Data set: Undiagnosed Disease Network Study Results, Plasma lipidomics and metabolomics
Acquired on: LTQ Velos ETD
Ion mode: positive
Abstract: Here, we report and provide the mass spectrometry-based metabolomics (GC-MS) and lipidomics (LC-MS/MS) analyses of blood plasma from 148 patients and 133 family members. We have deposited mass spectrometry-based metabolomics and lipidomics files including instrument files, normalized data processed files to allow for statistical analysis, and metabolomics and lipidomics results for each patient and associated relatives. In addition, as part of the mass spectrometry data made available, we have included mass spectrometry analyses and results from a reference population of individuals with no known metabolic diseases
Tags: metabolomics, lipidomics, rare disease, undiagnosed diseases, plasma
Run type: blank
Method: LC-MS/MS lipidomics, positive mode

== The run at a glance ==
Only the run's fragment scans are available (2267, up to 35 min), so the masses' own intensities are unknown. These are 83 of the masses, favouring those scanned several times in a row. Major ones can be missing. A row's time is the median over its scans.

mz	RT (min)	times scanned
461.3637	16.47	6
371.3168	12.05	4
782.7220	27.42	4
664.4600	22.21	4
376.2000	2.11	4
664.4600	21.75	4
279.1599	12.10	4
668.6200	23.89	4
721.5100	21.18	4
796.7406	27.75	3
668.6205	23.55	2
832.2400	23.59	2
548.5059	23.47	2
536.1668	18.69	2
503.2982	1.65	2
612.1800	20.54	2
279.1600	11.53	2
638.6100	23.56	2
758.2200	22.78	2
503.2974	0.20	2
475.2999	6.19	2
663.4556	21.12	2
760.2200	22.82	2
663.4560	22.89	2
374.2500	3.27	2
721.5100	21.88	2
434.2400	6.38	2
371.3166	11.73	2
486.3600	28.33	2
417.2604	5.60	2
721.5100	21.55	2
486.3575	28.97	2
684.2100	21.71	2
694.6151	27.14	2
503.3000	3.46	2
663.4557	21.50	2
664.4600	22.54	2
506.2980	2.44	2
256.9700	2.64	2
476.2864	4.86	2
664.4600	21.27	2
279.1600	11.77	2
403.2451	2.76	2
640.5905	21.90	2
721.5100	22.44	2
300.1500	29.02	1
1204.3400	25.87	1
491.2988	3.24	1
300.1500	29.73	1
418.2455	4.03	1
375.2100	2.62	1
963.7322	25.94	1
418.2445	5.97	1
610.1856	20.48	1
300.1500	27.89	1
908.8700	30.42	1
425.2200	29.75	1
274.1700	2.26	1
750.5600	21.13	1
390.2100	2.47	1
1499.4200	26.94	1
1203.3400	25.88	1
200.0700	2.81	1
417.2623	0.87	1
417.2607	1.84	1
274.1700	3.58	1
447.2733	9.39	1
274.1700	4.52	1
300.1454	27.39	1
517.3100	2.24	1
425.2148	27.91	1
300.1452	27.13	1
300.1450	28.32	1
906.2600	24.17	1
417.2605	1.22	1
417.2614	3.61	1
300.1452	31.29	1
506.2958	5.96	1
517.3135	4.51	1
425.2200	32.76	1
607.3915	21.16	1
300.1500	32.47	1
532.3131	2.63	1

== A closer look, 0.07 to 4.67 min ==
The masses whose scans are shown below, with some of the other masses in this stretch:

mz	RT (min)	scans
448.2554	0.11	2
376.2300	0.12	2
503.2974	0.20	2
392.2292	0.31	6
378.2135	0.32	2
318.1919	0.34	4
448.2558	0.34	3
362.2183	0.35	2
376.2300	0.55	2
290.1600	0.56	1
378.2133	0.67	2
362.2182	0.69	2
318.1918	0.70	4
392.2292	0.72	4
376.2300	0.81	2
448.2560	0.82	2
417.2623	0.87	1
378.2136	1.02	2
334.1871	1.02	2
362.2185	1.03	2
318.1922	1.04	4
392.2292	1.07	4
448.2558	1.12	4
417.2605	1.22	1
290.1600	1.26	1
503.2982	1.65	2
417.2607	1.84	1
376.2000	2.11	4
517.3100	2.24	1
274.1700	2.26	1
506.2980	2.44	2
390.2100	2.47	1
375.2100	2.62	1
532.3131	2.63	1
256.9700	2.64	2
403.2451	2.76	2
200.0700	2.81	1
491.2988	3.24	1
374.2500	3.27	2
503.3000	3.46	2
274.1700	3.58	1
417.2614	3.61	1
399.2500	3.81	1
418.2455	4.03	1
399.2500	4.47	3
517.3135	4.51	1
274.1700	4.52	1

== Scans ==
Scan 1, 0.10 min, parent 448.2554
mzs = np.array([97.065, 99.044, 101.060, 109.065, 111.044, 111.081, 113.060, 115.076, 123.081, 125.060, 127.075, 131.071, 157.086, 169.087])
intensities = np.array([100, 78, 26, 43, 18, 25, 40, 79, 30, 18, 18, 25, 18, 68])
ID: Ion formula probably C21H38NO9+. Estimated probability 0.59.
Fragment ions: 169.087 C9H13O3+ | 157.086 C8H13O3+ | 131.071 C6H11O3+ | 127.075 C7H11O2+ | 125.060 C7H9O2+ | 123.081 C8H11O+ | 115.076 C6H11O2+ | 113.060 C6H9O2+ | 111.081 C7H11O+ | 111.044 C6H7O2+ | 109.065 C7H9O+ | 101.060 C5H9O2+ | 99.044 C5H7O2+ | 97.065 C6H9O+

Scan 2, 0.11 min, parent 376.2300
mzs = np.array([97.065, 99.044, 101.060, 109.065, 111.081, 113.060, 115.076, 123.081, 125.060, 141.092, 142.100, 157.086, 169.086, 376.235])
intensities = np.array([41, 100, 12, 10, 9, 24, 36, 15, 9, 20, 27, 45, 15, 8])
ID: Candidate ion formulas, none certain: C16H35NNaO7+, score 0.75. The first would be C16H35NO7 as [M+Na]+. Under C16H35NNaO7+: assigned ions: 169.086 C9H13O3+, 157.086 C8H13O3+, 141.092 C8H13O2+, 125.060 C7H9O2+, 123.081 C8H11O+, 115.076 C6H11O2+, 113.060 C6H9O2+, 111.081 C7H11O+, 109.065 C7H9O+, 101.060 C5H9O2+, 99.044 C5H7O2+, 97.065 C6H9O+. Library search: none.

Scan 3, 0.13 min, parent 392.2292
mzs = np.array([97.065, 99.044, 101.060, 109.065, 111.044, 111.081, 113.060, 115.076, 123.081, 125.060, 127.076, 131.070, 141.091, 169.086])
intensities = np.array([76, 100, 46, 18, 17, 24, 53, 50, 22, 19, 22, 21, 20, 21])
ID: Ion formula probably C18H34NO8+. Estimated probability 0.64.
Fragment ions: 169.086 C9H13O3+ | 141.091 C8H13O2+ | 131.070 C6H11O3+ | 127.076 C7H11O2+ | 125.060 C7H9O2+ | 123.081 C8H11O+ | 115.076 C6H11O2+ | 113.060 C6H9O2+ | 111.081 C7H11O+ | 111.044 C6H7O2+ | 109.065 C7H9O+ | 101.060 C5H9O2+ | 99.044 C5H7O2+ | 97.065 C6H9O+

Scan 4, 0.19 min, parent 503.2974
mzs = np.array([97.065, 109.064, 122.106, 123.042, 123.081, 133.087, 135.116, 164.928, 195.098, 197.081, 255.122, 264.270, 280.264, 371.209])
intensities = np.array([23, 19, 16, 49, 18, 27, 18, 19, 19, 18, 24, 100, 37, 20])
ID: Ion formula probably C27H44NaO7+. A better scan would help confirm this. Estimated probability 0.73.
Fragment ions: 371.209 C19H31O7+ (loss of C8H13Na) | 197.081 C10H13O4+ | 135.116 C10H15+ | 123.081 C8H11O+ | 123.042 C5H8NaO2+ | 109.064 C7H9O+ | 97.065 C6H9O+

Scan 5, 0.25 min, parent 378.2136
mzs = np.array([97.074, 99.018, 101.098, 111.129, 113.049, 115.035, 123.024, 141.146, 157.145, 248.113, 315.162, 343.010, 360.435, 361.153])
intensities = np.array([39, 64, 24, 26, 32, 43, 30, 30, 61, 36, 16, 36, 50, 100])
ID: Fragments with one fitting formula: 157.145 C7H17N4+, 99.018 C3H3N2O2+. No formula scored well. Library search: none.

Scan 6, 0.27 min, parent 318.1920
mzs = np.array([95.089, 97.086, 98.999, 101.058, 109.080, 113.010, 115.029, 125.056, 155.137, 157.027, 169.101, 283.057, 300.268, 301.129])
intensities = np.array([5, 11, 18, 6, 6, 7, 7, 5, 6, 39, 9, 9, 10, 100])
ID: Composition C15H28NO6+; not identified further. A better scan would help confirm this. Some main peaks are unassigned, so the spectrum may be mixed.

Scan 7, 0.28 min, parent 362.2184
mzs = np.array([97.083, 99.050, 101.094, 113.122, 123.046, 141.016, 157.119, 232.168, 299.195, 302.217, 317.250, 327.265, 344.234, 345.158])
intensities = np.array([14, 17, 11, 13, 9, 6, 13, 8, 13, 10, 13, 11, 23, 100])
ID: Composition C17H32NO7+; not identified further. A better scan would help confirm this. Some main peaks are unassigned, so the spectrum may be mixed.

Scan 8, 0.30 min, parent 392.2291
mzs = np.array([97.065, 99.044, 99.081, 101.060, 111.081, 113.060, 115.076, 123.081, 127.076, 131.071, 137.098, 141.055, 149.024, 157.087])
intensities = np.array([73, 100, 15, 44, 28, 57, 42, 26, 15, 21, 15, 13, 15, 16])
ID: Ion formula probably C18H34NO8+. Estimated probability 0.64.
Fragment ions: 157.087 C8H13O3+ | 149.024 C8H5O3+ | 141.055 C7H9O3+ | 131.071 C6H11O3+ | 127.076 C7H11O2+ | 123.081 C8H11O+ | 115.076 C6H11O2+ | 113.060 C6H9O2+ | 111.081 C7H11O+ | 101.060 C5H9O2+ | 99.081 C6H11O+ | 99.044 C5H7O2+ | 97.065 C6H9O+

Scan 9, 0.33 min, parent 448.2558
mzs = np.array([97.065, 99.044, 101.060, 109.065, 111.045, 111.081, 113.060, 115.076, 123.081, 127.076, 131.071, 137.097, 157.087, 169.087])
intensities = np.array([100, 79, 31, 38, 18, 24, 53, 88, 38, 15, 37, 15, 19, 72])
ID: Ion formula probably C21H38NO9+. Estimated probability 0.59.
Fragment ions: 169.087 C9H13O3+ | 137.097 C9H13O+ | 131.071 C6H11O3+ | 127.076 C7H11O2+ | 123.081 C8H11O+ | 115.076 C6H11O2+ | 113.060 C6H9O2+ | 111.081 C7H11O+ | 111.045 C6H7O2+ | 109.065 C7H9O+ | 101.060 C5H9O2+ | 99.044 C5H7O2+ | 97.065 C6H9O+

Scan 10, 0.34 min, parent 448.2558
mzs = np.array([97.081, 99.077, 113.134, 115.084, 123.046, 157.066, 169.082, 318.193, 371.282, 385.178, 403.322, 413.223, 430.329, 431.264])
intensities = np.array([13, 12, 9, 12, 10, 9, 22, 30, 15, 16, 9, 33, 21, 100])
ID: No formula scored well. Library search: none.

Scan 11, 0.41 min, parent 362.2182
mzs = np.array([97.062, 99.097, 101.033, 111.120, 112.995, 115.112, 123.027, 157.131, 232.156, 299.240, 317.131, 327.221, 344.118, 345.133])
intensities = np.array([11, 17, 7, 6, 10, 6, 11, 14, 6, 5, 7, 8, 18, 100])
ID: Composition C17H32NO7+; not identified further. A better scan would help confirm this. Some main peaks are unassigned, so the spectrum may be mixed.

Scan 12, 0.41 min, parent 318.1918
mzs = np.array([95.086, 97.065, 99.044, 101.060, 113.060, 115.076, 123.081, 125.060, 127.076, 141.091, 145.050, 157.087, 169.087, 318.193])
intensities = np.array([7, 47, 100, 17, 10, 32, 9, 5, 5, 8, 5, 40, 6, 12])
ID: Likely formula C15H24O6 ([M+NH4]+, ion C15H28NO6+). Estimated probability 0.88.
Fragment ions: 318.193 C15H28NO6+ precursor | 169.087 C9H13O3+ (loss of C6H15NO3) | 157.087 C8H13O3+ (loss of C7H15NO3) | 145.050 C6H9O4+ (loss of C9H19NO2) | 141.091 C8H13O2+ (loss of C7H15NO4) | 127.076 C7H11O2+ (loss of C8H17NO4) | 125.060 C7H9O2+ (loss of C8H19NO4) | 123.081 C8H11O+ (loss of C7H17NO5) | 115.076 C6H11O2+ | 113.060 C6H9O2+ | 101.060 C5H9O2+ | 99.044 C5H7O2+ | 97.065 C6H9O+ | 95.086 C7H11+
Candidates for C15H24O6 [M+NH4]+, with the chance of each: CC=COC1C(C2COC(C)(C)O2)OC2OC(C)(C)OC21 0.11 | something else 0.89

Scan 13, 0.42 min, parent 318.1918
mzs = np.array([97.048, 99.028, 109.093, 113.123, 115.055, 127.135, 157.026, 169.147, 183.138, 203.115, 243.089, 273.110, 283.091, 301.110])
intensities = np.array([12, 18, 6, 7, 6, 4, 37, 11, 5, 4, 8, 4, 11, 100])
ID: Composition C15H28NO6+; not identified further. A better scan would help confirm this. Some main peaks are unassigned, so the spectrum may be mixed.

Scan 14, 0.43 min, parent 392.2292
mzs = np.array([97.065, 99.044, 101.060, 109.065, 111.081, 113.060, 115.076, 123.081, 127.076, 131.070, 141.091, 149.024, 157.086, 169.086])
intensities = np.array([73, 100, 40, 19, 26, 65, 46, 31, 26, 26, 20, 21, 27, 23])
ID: Ion formula probably C18H34NO8+. Estimated probability 0.64.
Fragment ions: 169.086 C9H13O3+ | 157.086 C8H13O3+ | 149.024 C8H5O3+ | 141.091 C8H13O2+ | 131.070 C6H11O3+ | 127.076 C7H11O2+ | 123.081 C8H11O+ | 115.076 C6H11O2+ | 113.060 C6H9O2+ | 111.081 C7H11O+ | 109.065 C7H9O+ | 101.060 C5H9O2+ | 99.044 C5H7O2+ | 97.065 C6H9O+

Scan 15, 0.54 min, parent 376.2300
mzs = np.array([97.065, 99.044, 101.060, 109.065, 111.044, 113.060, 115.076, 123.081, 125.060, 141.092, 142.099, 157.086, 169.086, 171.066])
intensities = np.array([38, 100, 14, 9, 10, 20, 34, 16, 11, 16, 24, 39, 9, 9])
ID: Candidate ion formulas, none certain: C16H35NNaO7+, score 0.74. The first would be C16H35NO7 as [M+Na]+. Under C16H35NNaO7+: peaks explained: 171.066 C8H11O4+, 169.086 C9H13O3+, 157.086 C8H13O3+, 141.092 C8H13O2+, 125.060 C7H9O2+, 123.081 C8H11O+, 115.076 C6H11O2+, 113.060 C6H9O2+, 111.044 C6H7O2+, 109.065 C7H9O+, 101.060 C5H9O2+, 99.044 C5H7O2+, 97.065 C6H9O+. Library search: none.

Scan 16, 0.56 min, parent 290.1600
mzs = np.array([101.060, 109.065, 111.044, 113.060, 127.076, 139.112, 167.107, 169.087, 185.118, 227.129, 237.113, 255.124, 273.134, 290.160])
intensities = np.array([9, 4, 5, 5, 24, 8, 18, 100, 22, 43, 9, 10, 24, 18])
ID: Likely formula C13H20O6 ([M+NH4]+, ion C13H24NO6+). Estimated probability 0.90.
Fragment ions: 290.160 C13H24NO6+ precursor | 273.134 C13H21O6+ (loss of NH3) | 255.124 C13H19O5+ (loss of H2O + NH3) | 237.113 C13H17O4+ (loss of 2 H2O + NH3) | 227.129 C12H19O4+ (loss of CH5NO2) | 185.118 C10H17O3+ (loss of C3H7NO3) | 169.087 C9H13O3+ (loss of C4H11NO3) | 167.107 C10H15O2+ (loss of C3H9NO4) | 139.112 C9H15O+ (loss of C4H9NO5) | 127.076 C7H11O2+ (loss of C6H13NO4) | 113.060 C6H9O2+ (loss of C7H15NO4) | 111.044 C6H7O2+ (loss of C7H17NO4) | 109.065 C7H9O+ (loss of C6H15NO5) | 101.060 C5H9O2+ (loss of C8H15NO4)

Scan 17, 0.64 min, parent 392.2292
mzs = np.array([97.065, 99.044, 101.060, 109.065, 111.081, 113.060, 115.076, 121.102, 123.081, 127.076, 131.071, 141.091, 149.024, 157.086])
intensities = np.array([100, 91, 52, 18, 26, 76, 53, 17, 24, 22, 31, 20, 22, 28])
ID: Ion formula probably C18H34NO8+. Estimated probability 0.64.
Fragment ions: 157.086 C8H13O3+ | 149.024 C8H5O3+ | 141.091 C8H13O2+ | 131.071 C6H11O3+ | 127.076 C7H11O2+ | 123.081 C8H11O+ | 121.102 C9H13+ | 115.076 C6H11O2+ | 113.060 C6H9O2+ | 111.081 C7H11O+ | 109.065 C7H9O+ | 101.060 C5H9O2+ | 99.044 C5H7O2+ | 97.065 C6H9O+

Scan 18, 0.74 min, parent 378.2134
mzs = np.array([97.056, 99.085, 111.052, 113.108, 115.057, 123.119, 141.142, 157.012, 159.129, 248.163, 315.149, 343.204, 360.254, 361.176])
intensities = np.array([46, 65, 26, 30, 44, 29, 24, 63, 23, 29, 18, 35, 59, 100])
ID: Ion formula probably C17H32NO8+. A better scan would help confirm this. Some main peaks are unassigned, so the spectrum may be mixed.

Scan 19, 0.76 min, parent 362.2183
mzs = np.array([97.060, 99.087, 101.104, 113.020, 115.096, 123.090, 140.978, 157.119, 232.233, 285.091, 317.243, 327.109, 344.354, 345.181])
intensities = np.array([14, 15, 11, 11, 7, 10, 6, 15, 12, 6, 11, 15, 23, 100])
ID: Composition C17H32NO7+; not identified further. A better scan would help confirm this.

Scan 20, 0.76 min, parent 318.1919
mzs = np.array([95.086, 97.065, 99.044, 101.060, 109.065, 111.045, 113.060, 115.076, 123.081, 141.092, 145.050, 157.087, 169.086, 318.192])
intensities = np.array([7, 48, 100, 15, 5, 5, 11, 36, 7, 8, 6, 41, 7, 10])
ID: Likely formula C15H24O6 ([M+NH4]+, ion C15H28NO6+). Estimated probability 0.88.
Fragment ions: 318.192 C15H28NO6+ precursor | 169.086 C9H13O3+ (loss of C6H15NO3) | 157.087 C8H13O3+ (loss of C7H15NO3) | 145.050 C6H9O4+ (loss of C9H19NO2) | 141.092 C8H13O2+ (loss of C7H15NO4) | 123.081 C8H11O+ (loss of C7H17NO5) | 115.076 C6H11O2+ | 113.060 C6H9O2+ | 111.045 C6H7O2+ | 109.065 C7H9O+ | 101.060 C5H9O2+ | 99.044 C5H7O2+ | 97.065 C6H9O+ | 95.086 C7H11+
Candidates for C15H24O6 [M+NH4]+, with the chance of each: CC=COC1C(C2COC(C)(C)O2)OC2OC(C)(C)OC21 0.11 | something else 0.89

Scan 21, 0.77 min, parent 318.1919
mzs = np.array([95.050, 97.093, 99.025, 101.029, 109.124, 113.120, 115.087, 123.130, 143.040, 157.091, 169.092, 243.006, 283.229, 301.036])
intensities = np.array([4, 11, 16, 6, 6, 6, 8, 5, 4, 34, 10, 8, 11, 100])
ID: Composition C15H28NO6+; not identified further. A better scan would help confirm this. Some main peaks are unassigned, so the spectrum may be mixed.

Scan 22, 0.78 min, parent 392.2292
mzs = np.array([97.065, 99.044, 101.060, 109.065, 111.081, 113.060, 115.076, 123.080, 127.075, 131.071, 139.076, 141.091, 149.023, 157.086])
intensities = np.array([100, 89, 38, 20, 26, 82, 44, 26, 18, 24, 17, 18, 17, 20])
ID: Ion formula probably C18H34NO8+. Estimated probability 0.64.
Fragment ions: 157.086 C8H13O3+ | 149.023 C8H5O3+ | 141.091 C8H13O2+ | 139.076 C8H11O2+ | 131.071 C6H11O3+ | 127.075 C7H11O2+ | 123.080 C8H11O+ | 115.076 C6H11O2+ | 113.060 C6H9O2+ | 111.081 C7H11O+ | 109.065 C7H9O+ | 101.060 C5H9O2+ | 99.044 C5H7O2+ | 97.065 C6H9O+

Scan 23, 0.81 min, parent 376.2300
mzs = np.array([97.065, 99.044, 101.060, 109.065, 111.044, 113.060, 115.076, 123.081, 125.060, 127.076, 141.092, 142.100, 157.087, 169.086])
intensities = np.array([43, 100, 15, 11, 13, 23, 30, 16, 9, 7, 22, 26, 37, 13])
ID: Candidate ion formulas, none certain: C16H35NNaO7+, score 0.76. The first would be C16H35NO7 as [M+Na]+. Under C16H35NNaO7+: fragments: 169.086 C9H13O3+, 157.087 C8H13O3+, 141.092 C8H13O2+, 127.076 C7H11O2+, 125.060 C7H9O2+, 123.081 C8H11O+, 115.076 C6H11O2+, 113.060 C6H9O2+, 111.044 C6H7O2+, 109.065 C7H9O+, 101.060 C5H9O2+, 99.044 C5H7O2+, 97.065 C6H9O+. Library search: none.

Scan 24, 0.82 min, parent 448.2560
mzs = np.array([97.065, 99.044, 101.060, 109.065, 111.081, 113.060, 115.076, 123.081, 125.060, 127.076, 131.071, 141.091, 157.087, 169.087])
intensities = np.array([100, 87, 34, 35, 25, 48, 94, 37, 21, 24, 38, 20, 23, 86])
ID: Ion formula probably C21H38NO9+. Estimated probability 0.59.
Fragment ions: 169.087 C9H13O3+ | 157.087 C8H13O3+ | 141.091 C8H13O2+ | 131.071 C6H11O3+ | 127.076 C7H11O2+ | 125.060 C7H9O2+ | 123.081 C8H11O+ | 115.076 C6H11O2+ | 113.060 C6H9O2+ | 111.081 C7H11O+ | 109.065 C7H9O+ | 101.060 C5H9O2+ | 99.044 C5H7O2+ | 97.065 C6H9O+

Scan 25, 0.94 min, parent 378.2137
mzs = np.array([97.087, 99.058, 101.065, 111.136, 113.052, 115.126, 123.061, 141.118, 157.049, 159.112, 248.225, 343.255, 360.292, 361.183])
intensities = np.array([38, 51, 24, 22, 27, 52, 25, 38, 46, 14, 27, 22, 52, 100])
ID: Ion formula probably C17H32NO8+. A better scan would help confirm this. Some main peaks are unassigned, so the spectrum may be mixed.

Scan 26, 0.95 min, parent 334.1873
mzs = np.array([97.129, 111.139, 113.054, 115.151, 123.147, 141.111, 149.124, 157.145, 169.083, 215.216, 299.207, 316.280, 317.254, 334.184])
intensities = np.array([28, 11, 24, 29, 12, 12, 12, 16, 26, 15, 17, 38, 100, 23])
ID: Fragments with one fitting formula: 157.145 C7H17N4+. No formula scored well. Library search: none.

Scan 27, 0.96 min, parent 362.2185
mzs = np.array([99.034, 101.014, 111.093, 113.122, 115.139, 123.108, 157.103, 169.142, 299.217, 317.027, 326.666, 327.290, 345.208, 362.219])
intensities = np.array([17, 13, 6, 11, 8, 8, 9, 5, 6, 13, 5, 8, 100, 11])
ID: Composition C17H32NO7+; not identified further. A better scan would help confirm this. Some main peaks are unassigned, so the spectrum may be mixed.

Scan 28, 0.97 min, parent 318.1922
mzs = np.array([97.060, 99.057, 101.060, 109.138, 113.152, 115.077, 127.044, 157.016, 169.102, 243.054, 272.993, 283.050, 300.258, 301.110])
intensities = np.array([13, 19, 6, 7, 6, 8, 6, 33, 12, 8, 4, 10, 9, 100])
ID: Composition C15H28NO6+; not identified further. A better scan would help confirm this. Some main peaks are unassigned, so the spectrum may be mixed.

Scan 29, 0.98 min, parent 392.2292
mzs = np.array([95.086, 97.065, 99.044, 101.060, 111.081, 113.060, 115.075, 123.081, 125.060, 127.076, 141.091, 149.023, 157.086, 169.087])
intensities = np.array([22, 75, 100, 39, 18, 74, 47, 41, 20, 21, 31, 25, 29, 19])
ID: Ion formula probably C18H34NO8+. Estimated probability 0.64.
Fragment ions: 169.087 C9H13O3+ | 157.086 C8H13O3+ | 149.023 C8H5O3+ | 141.091 C8H13O2+ | 127.076 C7H11O2+ | 125.060 C7H9O2+ | 123.081 C8H11O+ | 115.075 C6H11O2+ | 113.060 C6H9O2+ | 111.081 C7H11O+ | 101.060 C5H9O2+ | 99.044 C5H7O2+ | 97.065 C6H9O+ | 95.086 C7H11+

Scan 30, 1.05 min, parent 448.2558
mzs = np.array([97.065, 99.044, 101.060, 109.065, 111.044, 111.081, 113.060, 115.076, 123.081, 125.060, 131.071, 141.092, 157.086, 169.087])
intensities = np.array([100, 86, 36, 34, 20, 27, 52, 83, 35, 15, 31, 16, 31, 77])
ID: Ion formula probably C21H38NO9+. Estimated probability 0.59.
Fragment ions: 169.087 C9H13O3+ | 157.086 C8H13O3+ | 141.092 C8H13O2+ | 131.071 C6H11O3+ | 125.060 C7H9O2+ | 123.081 C8H11O+ | 115.076 C6H11O2+ | 113.060 C6H9O2+ | 111.081 C7H11O+ | 111.044 C6H7O2+ | 109.065 C7H9O+ | 101.060 C5H9O2+ | 99.044 C5H7O2+ | 97.065 C6H9O+

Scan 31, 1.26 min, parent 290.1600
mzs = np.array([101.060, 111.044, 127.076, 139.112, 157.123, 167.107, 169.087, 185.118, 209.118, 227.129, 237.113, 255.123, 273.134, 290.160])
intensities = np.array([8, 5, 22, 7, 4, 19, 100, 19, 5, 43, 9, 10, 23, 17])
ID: Likely formula C13H20O6 ([M+NH4]+, ion C13H24NO6+). Estimated probability 0.91.
Fragment ions: 290.160 C13H24NO6+ precursor | 273.134 C13H21O6+ (loss of NH3) | 255.123 C13H19O5+ (loss of H2O + NH3) | 237.113 C13H17O4+ (loss of 2 H2O + NH3) | 227.129 C12H19O4+ (loss of CH5NO2) | 209.118 C12H17O3+ | 185.118 C10H17O3+ (loss of C3H7NO3) | 169.087 C9H13O3+ (loss of C4H11NO3) | 167.107 C10H15O2+ (loss of C3H9NO4) | 157.123 C9H17O2+ (loss of C4H7NO4) | 139.112 C9H15O+ (loss of C4H9NO5) | 127.076 C7H11O2+ (loss of C6H13NO4) | 111.044 C6H7O2+ (loss of C7H17NO4) | 101.060 C5H9O2+ (loss of C8H15NO4)
Candidates for C13H20O6 [M+NH4]+, with the chance of each: 6,8-dioxotridecanedioic acid, O=C(O)CCCCC(=O)CC(=O)CCCCC(=O)O 0.05 | CCC1CC(=O)OC(C)CC(=O)OC(C)CC(=O)O1 0.03 | CC(C)(CC(=O)CC(=O)CC(C)(C)C(=O)O)C(=O)O (in silico) 0.03 | something else 0.89

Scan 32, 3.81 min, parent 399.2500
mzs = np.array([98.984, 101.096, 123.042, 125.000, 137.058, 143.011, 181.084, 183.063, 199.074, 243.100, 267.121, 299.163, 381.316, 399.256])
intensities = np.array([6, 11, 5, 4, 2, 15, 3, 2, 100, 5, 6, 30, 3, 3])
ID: Tentative: Tri(butoxyethyl)phosphate (C18H39O7P, [M+H]+), CCCCOCCOP(=O)(OCCOCCCC)OCCOCCCC, or a close isomer.
Fragment ions: 399.256 C18H40O7P+ precursor | 299.163 C12H28O6P+ (loss of C6H12O) | 243.100 C8H20O6P+ (loss of C10H20O) | 199.074 C6H16O5P+ | 143.011 C2H8O5P+ | 125.000 C2H6O4P+ | 101.096 C6H13O+ | 98.984 H4O4P+

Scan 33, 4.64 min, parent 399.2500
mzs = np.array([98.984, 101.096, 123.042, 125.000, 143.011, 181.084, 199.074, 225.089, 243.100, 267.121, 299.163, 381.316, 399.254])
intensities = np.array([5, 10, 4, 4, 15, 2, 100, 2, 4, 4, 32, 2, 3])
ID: C18H39O7P, seen as [M+H]+. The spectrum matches Tri(butoxyethyl)phosphate, CCCCOCCOP(=O)(OCCOCCCC)OCCOCCCC (MSI level 2).
Fragment ions: 399.254 C18H40O7P+ precursor | 299.163 C12H28O6P+ (*OP(=O)(OCCOCCCC)OCCOCCCC) | 243.100 C8H20O6P+ (loss of C10H20O) | 225.089 C8H18O5P+ (loss of C10H22O2) | 199.074 C6H16O5P+ | 143.011 C2H8O5P+ | 125.000 C2H6O4P+ | 101.096 C6H13O+ (*CCOCCCC) | 98.984 H4O4P+

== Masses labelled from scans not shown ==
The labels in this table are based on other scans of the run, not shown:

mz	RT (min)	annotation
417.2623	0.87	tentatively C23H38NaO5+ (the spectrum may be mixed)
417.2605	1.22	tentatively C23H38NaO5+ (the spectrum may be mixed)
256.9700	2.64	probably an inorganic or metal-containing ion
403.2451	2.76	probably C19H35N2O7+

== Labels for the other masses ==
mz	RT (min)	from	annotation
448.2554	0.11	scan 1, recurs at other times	tentatively C21H38NO9+ (perhaps background, or a peak's tail)
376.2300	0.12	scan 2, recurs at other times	unassigned (perhaps background, or a peak's tail)
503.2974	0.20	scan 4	tentatively C27H44NaO7+
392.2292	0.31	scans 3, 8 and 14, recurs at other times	tentatively C18H34NO8+ (perhaps background, or a peak's tail)
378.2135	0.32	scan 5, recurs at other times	unassigned (perhaps background, or a peak's tail)
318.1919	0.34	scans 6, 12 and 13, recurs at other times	probably C15H24O6 [M+NH4]+ (perhaps background, or a peak's tail)
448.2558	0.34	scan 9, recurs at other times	tentatively C21H38NO9+ (perhaps background, or a peak's tail)
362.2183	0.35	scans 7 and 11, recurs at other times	probably C17H32NO7+ (the spectrum may be mixed) (perhaps background, or a peak's tail)
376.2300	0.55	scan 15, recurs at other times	unassigned (perhaps background, or a peak's tail)
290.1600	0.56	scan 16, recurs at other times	probably C13H20O6 [M+NH4]+ (perhaps background, or a peak's tail)
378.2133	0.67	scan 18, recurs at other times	tentatively C17H32NO8+ (the spectrum may be mixed) (perhaps background, or a peak's tail)
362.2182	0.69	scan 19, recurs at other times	probably C17H32NO7+ (perhaps background, or a peak's tail)
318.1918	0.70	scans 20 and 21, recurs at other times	probably C15H24O6 [M+NH4]+ (perhaps background, or a peak's tail)
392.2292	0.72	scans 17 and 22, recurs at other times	tentatively C18H34NO8+ (perhaps background, or a peak's tail)
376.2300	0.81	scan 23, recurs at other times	unassigned (perhaps background, or a peak's tail)
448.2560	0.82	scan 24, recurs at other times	tentatively C21H38NO9+ (perhaps background, or a peak's tail)
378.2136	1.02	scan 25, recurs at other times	tentatively C17H32NO8+ (the spectrum may be mixed) (perhaps background, or a peak's tail)
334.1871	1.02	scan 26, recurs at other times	unassigned (perhaps background, or a peak's tail)
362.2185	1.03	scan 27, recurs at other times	probably C17H32NO7+ (the spectrum may be mixed) (perhaps background, or a peak's tail)
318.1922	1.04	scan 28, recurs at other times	probably C15H28NO6+ (the spectrum may be mixed) (perhaps background, or a peak's tail)
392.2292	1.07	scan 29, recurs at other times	tentatively C18H34NO8+ (perhaps background, or a peak's tail)
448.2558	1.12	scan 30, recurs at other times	tentatively C21H38NO9+ (perhaps background, or a peak's tail)
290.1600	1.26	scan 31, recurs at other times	probably C13H20O6 [M+NH4]+ (perhaps background, or a peak's tail)
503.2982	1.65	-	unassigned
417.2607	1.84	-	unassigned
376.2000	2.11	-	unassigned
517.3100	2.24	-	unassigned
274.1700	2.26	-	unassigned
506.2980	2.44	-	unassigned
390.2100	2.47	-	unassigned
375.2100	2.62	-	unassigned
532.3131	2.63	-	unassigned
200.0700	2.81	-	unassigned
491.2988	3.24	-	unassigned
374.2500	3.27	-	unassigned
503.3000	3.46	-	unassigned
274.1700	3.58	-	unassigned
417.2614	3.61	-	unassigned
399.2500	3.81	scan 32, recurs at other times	tentatively Tri(butoxyethyl)phosphate or an isomer, C18H39O7P [M+H]+, usually a lab contaminant (perhaps background, or a peak's tail)
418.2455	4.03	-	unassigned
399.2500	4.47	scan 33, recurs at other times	putatively Tri(butoxyethyl)phosphate, C18H39O7P [M+H]+, usually a lab contaminant (perhaps background, or a peak's tail)
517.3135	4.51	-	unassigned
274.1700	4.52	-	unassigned